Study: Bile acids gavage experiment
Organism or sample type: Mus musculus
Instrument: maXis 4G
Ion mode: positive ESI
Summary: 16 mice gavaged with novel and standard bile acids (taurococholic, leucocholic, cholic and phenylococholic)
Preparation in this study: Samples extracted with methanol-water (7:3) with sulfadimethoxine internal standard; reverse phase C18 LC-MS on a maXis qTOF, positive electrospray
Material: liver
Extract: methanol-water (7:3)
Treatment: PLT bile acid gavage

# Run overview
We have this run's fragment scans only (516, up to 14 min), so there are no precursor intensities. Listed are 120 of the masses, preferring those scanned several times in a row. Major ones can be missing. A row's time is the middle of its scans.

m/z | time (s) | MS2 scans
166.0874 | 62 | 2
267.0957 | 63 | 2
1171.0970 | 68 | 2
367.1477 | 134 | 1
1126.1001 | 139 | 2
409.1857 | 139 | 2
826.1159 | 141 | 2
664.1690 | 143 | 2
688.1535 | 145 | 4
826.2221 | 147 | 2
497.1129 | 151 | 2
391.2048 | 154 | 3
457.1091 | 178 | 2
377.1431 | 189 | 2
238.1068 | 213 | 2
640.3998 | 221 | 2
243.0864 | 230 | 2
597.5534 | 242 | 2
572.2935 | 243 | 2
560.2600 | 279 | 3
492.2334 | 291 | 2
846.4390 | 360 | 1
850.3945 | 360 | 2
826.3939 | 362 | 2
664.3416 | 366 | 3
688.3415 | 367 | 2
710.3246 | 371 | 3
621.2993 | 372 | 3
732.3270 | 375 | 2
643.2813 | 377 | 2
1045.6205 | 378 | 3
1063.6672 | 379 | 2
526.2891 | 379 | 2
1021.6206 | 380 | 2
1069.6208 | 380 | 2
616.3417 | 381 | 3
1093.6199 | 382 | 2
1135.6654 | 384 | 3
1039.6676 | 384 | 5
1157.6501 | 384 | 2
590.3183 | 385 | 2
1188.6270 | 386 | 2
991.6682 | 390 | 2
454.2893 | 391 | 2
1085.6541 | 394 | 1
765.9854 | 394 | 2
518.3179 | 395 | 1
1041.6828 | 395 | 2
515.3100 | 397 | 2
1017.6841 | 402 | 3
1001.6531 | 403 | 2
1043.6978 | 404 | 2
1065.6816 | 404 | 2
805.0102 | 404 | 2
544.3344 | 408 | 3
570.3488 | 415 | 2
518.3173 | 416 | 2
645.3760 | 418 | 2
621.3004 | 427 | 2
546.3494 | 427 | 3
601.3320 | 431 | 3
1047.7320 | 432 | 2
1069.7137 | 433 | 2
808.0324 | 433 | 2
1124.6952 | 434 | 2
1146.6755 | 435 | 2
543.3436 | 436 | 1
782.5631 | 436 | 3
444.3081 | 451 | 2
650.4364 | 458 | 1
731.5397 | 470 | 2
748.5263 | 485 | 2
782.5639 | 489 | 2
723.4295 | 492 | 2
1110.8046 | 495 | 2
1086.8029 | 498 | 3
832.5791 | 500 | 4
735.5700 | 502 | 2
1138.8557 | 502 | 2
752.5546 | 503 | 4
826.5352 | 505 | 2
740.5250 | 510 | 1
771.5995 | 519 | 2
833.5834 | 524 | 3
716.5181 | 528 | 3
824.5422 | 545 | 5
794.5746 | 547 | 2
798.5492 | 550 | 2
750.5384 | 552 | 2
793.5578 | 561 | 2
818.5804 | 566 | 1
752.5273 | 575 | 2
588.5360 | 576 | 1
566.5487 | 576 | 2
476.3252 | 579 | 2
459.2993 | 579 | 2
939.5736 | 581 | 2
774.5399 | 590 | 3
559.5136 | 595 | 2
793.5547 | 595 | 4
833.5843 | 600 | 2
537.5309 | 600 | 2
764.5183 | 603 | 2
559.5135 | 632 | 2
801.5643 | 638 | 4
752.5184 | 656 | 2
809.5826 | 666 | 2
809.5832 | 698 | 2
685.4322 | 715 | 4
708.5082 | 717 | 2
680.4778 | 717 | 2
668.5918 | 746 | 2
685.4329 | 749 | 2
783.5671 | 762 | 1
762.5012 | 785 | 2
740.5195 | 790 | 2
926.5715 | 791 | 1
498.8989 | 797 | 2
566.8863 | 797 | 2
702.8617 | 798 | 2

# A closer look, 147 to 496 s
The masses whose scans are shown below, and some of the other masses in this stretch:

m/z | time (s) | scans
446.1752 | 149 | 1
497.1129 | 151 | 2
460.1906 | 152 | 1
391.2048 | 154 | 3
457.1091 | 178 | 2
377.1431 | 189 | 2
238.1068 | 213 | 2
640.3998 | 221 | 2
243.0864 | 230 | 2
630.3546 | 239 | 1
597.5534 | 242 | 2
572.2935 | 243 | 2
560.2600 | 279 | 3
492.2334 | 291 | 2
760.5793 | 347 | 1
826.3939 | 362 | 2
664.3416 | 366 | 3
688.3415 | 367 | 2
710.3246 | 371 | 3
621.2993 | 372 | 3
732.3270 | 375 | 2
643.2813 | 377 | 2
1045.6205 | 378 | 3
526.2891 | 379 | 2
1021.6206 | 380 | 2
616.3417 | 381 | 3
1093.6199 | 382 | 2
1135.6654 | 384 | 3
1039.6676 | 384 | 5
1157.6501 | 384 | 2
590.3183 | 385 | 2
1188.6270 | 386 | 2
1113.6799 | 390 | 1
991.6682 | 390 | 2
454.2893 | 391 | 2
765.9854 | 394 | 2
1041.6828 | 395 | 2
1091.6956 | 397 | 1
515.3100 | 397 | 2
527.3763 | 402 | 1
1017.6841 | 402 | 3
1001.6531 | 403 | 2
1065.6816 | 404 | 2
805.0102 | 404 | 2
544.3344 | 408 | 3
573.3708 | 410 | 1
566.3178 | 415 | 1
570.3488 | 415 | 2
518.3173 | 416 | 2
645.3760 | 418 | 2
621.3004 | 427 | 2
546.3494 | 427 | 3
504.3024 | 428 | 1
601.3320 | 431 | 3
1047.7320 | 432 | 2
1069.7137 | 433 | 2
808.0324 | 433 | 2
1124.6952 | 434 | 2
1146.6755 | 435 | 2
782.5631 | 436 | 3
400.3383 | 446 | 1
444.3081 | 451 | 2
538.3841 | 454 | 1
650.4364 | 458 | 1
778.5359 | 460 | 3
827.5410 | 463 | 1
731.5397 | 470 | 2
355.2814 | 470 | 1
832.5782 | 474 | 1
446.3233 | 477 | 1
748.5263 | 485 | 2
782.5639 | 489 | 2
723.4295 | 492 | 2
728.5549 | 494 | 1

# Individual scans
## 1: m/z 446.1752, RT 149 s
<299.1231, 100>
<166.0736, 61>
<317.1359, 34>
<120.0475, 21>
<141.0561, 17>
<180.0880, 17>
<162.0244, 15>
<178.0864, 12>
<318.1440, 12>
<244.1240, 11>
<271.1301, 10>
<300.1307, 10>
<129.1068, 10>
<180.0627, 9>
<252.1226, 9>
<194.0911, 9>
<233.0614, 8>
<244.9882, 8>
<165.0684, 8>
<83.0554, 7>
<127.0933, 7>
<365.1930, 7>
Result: Likely Tetrahydrofolic acid, Nc1nc2c(c(=O)[nH]1)NC(CNc1ccc(C(=O)NC(CCC(=O)O)C(=O)O)cc1)CN2 (C19H23N7O6, [M+H]+).
Assigned peaks:
  m/z 318.1440 C14H18N6O3+•
  m/z 300.1307 C11H18N5O5+
  m/z 299.1231 C11H17N5O5+•
  m/z 271.1301 C12H19N2O5+
  m/z 178.0864 C10H12NO2+
  m/z 166.0736 C6H8N5O+ (*C1CNc2nc(N)[nH]c(=O)c2N1)
  m/z 141.0561 C7H9O3+
Possible structures for C19H23N7O6 [M+H]+ (probability):
  Tetrahydrofolic acid, Nc1nc2c(c(=O)[nH]1)NC(CNc1ccc(C(=O)NC(CCC(=O)O)C(=O)O)cc1)CN2: 0.78
  not listed: 0.22

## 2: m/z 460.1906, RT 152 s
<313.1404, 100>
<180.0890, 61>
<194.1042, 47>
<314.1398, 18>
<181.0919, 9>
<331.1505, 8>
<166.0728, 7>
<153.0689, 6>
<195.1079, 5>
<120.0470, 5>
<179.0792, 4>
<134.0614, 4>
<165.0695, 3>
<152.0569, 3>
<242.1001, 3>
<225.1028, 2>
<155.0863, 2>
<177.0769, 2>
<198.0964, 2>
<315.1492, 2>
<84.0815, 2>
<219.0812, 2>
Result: 5-methyltetrahydrofolic acid, CN1c2c(nc(N)[nH]c2=O)NCC1CNc1ccc(C(=O)NC(CCC(=O)O)C(=O)O)cc1; C20H25N7O6, [M+H]+. No standard was run. Likely class: Pteridines and derivatives.
Assigned peaks:
  m/z 313.1404 C14H21N2O6+
  m/z 180.0890 C7H10N5O+ (*C1CNc2nc(N)[nH]c(=O)c2N1C)
Possible structures for C20H25N7O6 [M+H]+ (probability):
  5-methyltetrahydrofolic acid, CN1c2c(nc(N)[nH]c2=O)NCC1CNc1ccc(C(=O)NC(CCC(=O)O)C(=O)O)cc1: 0.93
  not listed: 0.07

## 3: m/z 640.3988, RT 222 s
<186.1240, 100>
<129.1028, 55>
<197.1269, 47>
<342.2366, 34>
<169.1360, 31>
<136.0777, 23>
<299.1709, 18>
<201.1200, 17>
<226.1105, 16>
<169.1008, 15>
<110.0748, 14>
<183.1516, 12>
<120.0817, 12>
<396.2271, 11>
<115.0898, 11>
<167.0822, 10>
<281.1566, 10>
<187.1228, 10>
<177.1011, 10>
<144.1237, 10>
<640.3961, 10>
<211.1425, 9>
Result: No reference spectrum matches. No formula scored well. Fragments with one fitting formula: 167.0822 C8H11N2O2+, 129.1028 C6H13N2O+, 120.0817 C8H10N+.

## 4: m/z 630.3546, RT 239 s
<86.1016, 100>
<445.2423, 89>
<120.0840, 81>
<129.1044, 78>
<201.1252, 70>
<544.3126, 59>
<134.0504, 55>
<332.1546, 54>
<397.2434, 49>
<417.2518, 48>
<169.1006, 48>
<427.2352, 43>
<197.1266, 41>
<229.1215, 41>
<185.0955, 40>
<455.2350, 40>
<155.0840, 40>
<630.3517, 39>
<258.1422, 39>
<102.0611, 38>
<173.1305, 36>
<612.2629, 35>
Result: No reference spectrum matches. No formula scored well.

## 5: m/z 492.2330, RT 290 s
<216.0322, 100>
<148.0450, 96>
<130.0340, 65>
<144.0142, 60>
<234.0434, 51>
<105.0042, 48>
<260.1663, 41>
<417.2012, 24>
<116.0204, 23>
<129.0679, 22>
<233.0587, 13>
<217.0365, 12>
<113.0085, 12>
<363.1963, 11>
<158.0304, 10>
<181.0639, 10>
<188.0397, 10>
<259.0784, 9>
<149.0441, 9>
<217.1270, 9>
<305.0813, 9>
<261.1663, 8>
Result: Ion C21H38N3O8S+, likely [M+H]+ of C21H37N3O8S; structure open. Likely class: Carboxylic acids and derivatives.
Assigned peaks:
  m/z 363.1963 C16H31N2O5S+
  m/z 305.0813 C11H17N2O6S+
  m/z 260.1663 C16H22NO2+
  m/z 217.1270 C11H21O2S+
  m/z 181.0639 C11H7N3+•
  m/z 158.0304 C2H8NO7+
Possible structures for C21H37N3O8S [M+H]+ (probability):
  CCCCCCCCOC(=O)CCSCC(NC(=O)CCC(N)C(=O)O)C(=O)NCC(=O)O (in silico): 0.11
  CCCCC(CC)COC(=O)CCSCC(NC(=O)CCC(N)C(=O)O)C(=O)NCC(=O)O (in silico): 0.06
  not listed: 0.83

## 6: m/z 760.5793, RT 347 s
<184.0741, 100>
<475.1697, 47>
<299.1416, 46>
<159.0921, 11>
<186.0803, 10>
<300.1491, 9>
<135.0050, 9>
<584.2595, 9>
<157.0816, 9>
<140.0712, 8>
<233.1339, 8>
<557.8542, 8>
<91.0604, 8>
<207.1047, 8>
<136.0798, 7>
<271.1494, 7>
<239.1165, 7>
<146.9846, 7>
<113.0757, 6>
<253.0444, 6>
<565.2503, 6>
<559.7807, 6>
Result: Probably PC 34:1, C42H82NO8P, as [M+H]+.
Assigned peaks:
  m/z 299.1416 C15H24O4P+
  m/z 271.1494 C21H19+
  m/z 233.1339 C18H17+
  m/z 146.9846 C4H4O4P+
  m/z 140.0712 C7H10NO2+

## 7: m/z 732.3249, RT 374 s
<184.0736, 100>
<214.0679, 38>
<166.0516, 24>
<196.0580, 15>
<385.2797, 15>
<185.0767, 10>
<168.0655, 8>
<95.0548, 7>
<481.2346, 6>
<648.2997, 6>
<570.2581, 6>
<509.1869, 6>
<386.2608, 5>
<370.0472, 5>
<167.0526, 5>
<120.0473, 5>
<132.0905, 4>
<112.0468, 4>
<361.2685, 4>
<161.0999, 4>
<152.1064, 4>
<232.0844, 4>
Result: Best formula C39H44F3N7O2S as [M+H]+; not identified further.
Assigned peaks:
  m/z 161.0999 C8H17OS+

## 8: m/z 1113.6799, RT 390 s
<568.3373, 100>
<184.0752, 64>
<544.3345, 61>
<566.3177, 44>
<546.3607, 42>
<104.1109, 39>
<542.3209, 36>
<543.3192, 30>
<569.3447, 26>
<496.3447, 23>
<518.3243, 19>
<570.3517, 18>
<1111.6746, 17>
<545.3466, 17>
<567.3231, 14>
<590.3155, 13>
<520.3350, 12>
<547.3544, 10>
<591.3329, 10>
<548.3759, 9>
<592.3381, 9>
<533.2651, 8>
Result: The ion is C56H104N2NaO14P2+. This ion alone may not settle the call. Some main peaks are unassigned, so the spectrum may be mixed.

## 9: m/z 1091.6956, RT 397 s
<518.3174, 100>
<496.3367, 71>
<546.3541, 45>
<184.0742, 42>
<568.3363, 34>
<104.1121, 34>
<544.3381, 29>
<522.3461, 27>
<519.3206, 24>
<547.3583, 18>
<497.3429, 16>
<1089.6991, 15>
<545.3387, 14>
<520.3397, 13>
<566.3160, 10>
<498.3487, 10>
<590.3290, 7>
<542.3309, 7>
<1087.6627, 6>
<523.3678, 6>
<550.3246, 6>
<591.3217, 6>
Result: Best ion formula, uncertain: C56H105N2O14P2+. This ion alone may not settle the call.

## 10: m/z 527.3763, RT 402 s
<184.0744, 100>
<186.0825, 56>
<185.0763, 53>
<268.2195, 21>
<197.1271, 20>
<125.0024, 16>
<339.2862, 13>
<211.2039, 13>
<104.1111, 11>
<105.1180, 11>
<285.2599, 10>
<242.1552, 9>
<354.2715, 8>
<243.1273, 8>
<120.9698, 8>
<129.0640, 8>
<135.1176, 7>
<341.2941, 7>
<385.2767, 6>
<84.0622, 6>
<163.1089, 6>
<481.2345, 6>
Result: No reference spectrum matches. No formula scored well. Fragments with one fitting formula: 163.1089 C6H15N2O3+, 135.1176 C10H15+.

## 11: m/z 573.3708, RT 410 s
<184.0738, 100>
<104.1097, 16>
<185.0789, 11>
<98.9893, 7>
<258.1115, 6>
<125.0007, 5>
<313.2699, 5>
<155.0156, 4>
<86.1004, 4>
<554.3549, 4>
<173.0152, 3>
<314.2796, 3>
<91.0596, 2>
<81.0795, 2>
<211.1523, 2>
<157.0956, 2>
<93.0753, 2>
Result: A weak lead: LPC 22:4, C30H54NO7P, [M+H]+. The selected precursor is its M+1 isotope peak.

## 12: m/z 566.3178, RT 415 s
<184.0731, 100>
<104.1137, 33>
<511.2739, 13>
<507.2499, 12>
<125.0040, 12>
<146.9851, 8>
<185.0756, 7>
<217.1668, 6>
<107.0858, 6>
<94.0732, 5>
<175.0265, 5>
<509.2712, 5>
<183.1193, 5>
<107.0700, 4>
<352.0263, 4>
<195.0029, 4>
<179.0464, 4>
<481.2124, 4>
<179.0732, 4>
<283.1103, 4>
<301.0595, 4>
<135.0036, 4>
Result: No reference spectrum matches. No formula scored well. Losses from the precursor: C3H9N to 507.2499. Fragments with one fitting formula: 107.0858 C8H11+.

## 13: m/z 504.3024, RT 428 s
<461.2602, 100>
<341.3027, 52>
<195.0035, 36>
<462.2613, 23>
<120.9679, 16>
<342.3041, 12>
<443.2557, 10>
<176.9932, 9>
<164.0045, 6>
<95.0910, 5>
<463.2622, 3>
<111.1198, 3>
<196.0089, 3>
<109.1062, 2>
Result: The ion is C23H48NNaO7P+. A better scan would help confirm this.

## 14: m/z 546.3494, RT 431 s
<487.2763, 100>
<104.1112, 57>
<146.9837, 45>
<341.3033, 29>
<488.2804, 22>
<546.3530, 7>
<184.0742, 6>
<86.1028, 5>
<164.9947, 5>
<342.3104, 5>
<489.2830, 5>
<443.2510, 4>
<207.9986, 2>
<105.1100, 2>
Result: The ion is C26H54NNaO7P+. A better scan would help confirm this.

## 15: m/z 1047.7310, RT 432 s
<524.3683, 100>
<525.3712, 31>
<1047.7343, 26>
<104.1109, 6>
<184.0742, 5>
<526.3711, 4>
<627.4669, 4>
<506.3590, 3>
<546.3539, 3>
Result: The ion is C52H109N2O14P2+. Some main peaks are unassigned, so the spectrum may be mixed.

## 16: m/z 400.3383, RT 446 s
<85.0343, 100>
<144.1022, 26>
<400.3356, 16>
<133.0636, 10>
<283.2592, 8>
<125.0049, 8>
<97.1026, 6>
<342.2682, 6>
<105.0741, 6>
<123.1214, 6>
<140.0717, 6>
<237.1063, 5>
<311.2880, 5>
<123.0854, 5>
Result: Best ion formula, uncertain: C23H46NO4+. Some main peaks are unassigned, so the spectrum may be mixed.

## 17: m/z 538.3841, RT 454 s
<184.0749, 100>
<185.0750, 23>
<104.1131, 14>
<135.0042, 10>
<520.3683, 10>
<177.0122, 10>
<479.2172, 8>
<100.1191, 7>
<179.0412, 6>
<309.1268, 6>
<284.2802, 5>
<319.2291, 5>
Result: Best ion formula, uncertain: C27H57NO7P+. A better scan would help confirm this.

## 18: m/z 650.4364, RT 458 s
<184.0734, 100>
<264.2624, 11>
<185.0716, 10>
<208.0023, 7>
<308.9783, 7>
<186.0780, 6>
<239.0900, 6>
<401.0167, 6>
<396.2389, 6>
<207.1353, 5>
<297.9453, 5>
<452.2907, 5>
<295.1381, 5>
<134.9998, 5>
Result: Probably PS O-27:1, C33H64NO9P, as [M+H]+.
Assigned peaks:
  m/z 208.0023 C5H7NO6P+

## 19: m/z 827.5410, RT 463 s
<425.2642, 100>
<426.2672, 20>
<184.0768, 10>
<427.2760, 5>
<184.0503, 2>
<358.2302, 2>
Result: Best ion formula, uncertain: C50H76NaO8+. A better scan would help confirm this.

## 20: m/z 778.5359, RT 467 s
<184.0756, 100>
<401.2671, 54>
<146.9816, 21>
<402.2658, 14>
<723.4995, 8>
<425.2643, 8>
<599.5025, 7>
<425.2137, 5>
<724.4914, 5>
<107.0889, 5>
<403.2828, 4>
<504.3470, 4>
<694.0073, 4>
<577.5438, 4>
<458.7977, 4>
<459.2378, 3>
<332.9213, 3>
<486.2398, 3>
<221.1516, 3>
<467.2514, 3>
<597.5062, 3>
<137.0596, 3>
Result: Ion C44H77NO8P+, likely [M+H]+ of C44H76NO8P; structure open. A better scan would help confirm this.
Assigned peaks:
  m/z 723.4995 C41H72O8P+
  m/z 504.3470 C26H51NO6P+
  m/z 425.2137 C29H29O3+
  m/z 402.2658 C24H36NO4+
  m/z 401.2671 C18H42O7P+

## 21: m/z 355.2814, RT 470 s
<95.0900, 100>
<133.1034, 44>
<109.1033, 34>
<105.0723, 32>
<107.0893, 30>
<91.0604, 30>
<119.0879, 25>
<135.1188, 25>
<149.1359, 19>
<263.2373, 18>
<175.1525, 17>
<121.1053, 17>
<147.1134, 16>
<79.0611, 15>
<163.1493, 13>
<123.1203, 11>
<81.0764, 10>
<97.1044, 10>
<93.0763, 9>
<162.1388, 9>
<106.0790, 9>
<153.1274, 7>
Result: Best ion formula, uncertain: C21H39O4+. This ion alone may not settle the call. Some main peaks are unassigned, so the spectrum may be mixed.

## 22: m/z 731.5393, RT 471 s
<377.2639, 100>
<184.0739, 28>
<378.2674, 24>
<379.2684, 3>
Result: Best ion formula, uncertain: C42H76NaO8+. A better scan would help confirm this.

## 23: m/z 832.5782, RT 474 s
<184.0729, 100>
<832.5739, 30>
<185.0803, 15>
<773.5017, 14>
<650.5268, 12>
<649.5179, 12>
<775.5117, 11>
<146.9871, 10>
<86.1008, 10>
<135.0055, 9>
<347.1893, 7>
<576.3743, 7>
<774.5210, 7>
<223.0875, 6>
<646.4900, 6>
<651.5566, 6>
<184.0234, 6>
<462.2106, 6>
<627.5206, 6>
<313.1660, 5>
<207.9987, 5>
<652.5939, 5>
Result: The ion is C48H83NO8P+.
Assigned peaks:
  m/z 649.5179 C36H74O7P+

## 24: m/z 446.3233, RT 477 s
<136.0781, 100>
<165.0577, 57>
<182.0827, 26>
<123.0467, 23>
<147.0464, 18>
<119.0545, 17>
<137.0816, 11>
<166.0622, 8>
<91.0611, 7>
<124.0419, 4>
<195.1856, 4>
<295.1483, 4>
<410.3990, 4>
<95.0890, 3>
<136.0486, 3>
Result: The ion is C27H44NO4+. A better scan would help confirm this. Some main peaks are unassigned, so the spectrum may be mixed.

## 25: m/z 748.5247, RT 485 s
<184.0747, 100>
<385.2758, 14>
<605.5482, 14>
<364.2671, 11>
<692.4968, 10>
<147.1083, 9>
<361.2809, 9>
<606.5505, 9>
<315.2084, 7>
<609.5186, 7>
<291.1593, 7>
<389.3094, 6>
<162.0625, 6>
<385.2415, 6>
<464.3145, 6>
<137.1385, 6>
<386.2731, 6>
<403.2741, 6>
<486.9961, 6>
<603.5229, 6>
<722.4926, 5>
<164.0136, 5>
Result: The ion is best explained as C43H75NO7P+.
Assigned peaks:
  m/z 606.5505 C38H72NO4+
  m/z 464.3145 C23H47NO6P+
  m/z 385.2758 C25H37O3+

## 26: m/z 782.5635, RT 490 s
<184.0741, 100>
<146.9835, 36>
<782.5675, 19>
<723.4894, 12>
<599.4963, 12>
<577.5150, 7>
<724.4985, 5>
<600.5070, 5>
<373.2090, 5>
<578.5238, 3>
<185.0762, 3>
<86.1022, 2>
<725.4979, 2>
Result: The ion is C42H82NNaO8P+.

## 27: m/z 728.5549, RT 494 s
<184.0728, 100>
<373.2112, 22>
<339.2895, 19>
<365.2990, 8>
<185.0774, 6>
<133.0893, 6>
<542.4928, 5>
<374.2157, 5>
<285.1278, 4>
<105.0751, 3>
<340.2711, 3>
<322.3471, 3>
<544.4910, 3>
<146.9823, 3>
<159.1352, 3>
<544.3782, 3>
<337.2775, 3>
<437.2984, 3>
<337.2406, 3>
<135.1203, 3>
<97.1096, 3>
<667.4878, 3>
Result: Best ion formula, uncertain: C41H79NO7P+.

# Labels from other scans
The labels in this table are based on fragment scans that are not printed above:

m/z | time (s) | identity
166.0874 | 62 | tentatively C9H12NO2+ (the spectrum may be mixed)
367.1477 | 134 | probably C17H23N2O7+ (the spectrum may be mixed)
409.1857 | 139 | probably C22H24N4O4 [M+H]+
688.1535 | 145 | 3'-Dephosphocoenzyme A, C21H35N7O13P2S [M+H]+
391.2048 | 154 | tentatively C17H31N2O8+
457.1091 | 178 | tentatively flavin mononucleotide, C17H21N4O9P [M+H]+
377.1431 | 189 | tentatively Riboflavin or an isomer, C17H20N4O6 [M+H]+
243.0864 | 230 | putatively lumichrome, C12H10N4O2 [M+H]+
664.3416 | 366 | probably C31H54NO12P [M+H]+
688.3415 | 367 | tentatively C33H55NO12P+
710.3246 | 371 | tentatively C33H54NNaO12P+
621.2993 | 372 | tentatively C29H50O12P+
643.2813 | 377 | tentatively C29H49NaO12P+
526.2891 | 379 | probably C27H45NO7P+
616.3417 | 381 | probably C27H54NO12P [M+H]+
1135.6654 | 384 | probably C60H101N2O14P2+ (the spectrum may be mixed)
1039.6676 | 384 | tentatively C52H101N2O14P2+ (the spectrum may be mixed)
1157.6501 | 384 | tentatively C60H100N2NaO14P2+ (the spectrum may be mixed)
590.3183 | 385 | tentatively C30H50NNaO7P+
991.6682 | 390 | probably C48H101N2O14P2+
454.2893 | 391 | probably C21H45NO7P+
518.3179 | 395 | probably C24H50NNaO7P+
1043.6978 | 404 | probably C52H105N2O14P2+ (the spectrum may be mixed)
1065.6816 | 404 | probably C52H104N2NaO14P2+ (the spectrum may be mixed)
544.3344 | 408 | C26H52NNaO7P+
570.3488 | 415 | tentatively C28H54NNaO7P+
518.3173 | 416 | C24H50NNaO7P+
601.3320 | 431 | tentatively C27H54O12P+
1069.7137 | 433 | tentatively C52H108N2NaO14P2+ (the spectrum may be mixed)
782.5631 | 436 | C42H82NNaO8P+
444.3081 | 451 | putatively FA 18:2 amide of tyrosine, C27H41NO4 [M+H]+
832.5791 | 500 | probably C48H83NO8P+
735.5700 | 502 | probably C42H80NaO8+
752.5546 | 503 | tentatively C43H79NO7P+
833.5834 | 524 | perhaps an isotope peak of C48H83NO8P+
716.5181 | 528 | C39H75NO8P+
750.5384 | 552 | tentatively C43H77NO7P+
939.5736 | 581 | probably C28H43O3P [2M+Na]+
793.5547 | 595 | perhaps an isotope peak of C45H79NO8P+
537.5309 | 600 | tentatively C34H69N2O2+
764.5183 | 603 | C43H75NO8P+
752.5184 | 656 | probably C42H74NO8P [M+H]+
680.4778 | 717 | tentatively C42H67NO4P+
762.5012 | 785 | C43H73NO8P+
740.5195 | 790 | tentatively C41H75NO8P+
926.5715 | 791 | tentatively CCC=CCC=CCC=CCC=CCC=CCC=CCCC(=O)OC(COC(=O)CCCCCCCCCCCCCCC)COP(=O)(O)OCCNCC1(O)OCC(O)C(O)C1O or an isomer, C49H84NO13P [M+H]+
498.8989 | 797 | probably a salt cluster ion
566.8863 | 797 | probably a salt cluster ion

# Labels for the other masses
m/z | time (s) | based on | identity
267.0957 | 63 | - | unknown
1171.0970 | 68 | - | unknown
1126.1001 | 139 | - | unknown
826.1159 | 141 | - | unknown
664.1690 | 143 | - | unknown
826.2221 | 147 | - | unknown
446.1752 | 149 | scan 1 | likely Tetrahydrofolic acid, C19H23N7O6 [M+H]+
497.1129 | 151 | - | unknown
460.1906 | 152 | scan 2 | 5-methyltetrahydrofolic acid, C20H25N7O6 [M+H]+
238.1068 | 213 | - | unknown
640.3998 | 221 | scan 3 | unknown
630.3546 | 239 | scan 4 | unknown
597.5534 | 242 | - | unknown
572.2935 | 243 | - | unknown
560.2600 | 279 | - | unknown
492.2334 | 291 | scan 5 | probably C21H37N3O8S [M+H]+
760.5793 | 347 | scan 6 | likely PC 34:1, C42H82NO8P [M+H]+
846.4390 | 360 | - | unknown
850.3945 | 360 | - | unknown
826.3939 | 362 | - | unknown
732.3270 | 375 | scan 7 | probably C39H44F3N7O2S [M+H]+
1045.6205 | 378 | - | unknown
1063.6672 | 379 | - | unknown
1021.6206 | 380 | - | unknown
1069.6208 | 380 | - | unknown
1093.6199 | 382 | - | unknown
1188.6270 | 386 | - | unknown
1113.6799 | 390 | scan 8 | probably C56H104N2NaO14P2+ (the spectrum may be mixed)
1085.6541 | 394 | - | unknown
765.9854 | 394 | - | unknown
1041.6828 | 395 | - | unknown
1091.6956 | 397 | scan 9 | tentatively C56H105N2O14P2+
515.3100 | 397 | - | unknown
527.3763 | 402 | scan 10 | unknown
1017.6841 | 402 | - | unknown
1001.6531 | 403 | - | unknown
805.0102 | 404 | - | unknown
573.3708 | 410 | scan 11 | perhaps an isotope peak of C30H55NO7P+
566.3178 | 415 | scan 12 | unknown
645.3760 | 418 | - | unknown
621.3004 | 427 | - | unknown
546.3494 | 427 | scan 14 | probably C26H54NNaO7P+
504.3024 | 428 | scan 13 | probably C23H48NNaO7P+
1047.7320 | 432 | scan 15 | probably C52H109N2O14P2+ (the spectrum may be mixed)
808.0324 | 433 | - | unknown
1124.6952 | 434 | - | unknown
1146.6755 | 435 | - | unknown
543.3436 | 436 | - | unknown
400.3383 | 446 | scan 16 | tentatively C23H46NO4+ (the spectrum may be mixed)
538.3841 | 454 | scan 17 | tentatively C27H57NO7P+
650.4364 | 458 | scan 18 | likely PS O-27:1, C33H64NO9P [M+H]+
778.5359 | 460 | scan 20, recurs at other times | probably C44H76NO8P [M+H]+ (perhaps background, or a peak's tail)
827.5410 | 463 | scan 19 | tentatively C50H76NaO8+
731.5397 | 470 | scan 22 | tentatively C42H76NaO8+
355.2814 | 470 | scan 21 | tentatively C21H39O4+ (the spectrum may be mixed)
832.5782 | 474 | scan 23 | C48H83NO8P+
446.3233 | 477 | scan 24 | probably C27H44NO4+ (the spectrum may be mixed)
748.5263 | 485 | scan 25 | C43H75NO7P+
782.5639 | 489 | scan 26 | C42H82NNaO8P+
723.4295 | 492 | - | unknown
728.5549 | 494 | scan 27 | tentatively C41H79NO7P+
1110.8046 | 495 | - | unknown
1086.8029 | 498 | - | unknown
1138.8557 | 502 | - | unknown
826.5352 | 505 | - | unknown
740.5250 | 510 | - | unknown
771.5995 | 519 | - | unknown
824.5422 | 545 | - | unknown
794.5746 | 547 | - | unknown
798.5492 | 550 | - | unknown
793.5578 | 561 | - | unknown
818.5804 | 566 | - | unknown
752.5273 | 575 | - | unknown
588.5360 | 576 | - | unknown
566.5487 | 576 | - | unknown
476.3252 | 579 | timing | probably [M+NH4]+ of the molecule that gives 939.5736 (C28H43O3P)
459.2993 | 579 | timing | probably [M+H]+ of the molecule that gives 939.5736 (C28H43O3P)
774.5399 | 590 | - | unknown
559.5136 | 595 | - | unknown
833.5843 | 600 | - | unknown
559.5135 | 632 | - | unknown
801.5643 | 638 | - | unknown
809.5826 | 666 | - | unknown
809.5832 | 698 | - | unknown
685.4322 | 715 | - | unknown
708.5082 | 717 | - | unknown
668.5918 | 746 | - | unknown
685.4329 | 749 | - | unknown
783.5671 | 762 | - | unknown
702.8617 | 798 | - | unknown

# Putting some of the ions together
- At 581 s, 3 masses probably come from one molecule, C28H43O3P: 939.5736 [2M+Na]+, 459.2993 [M+H]+ and 476.3252 [M+NH4]+.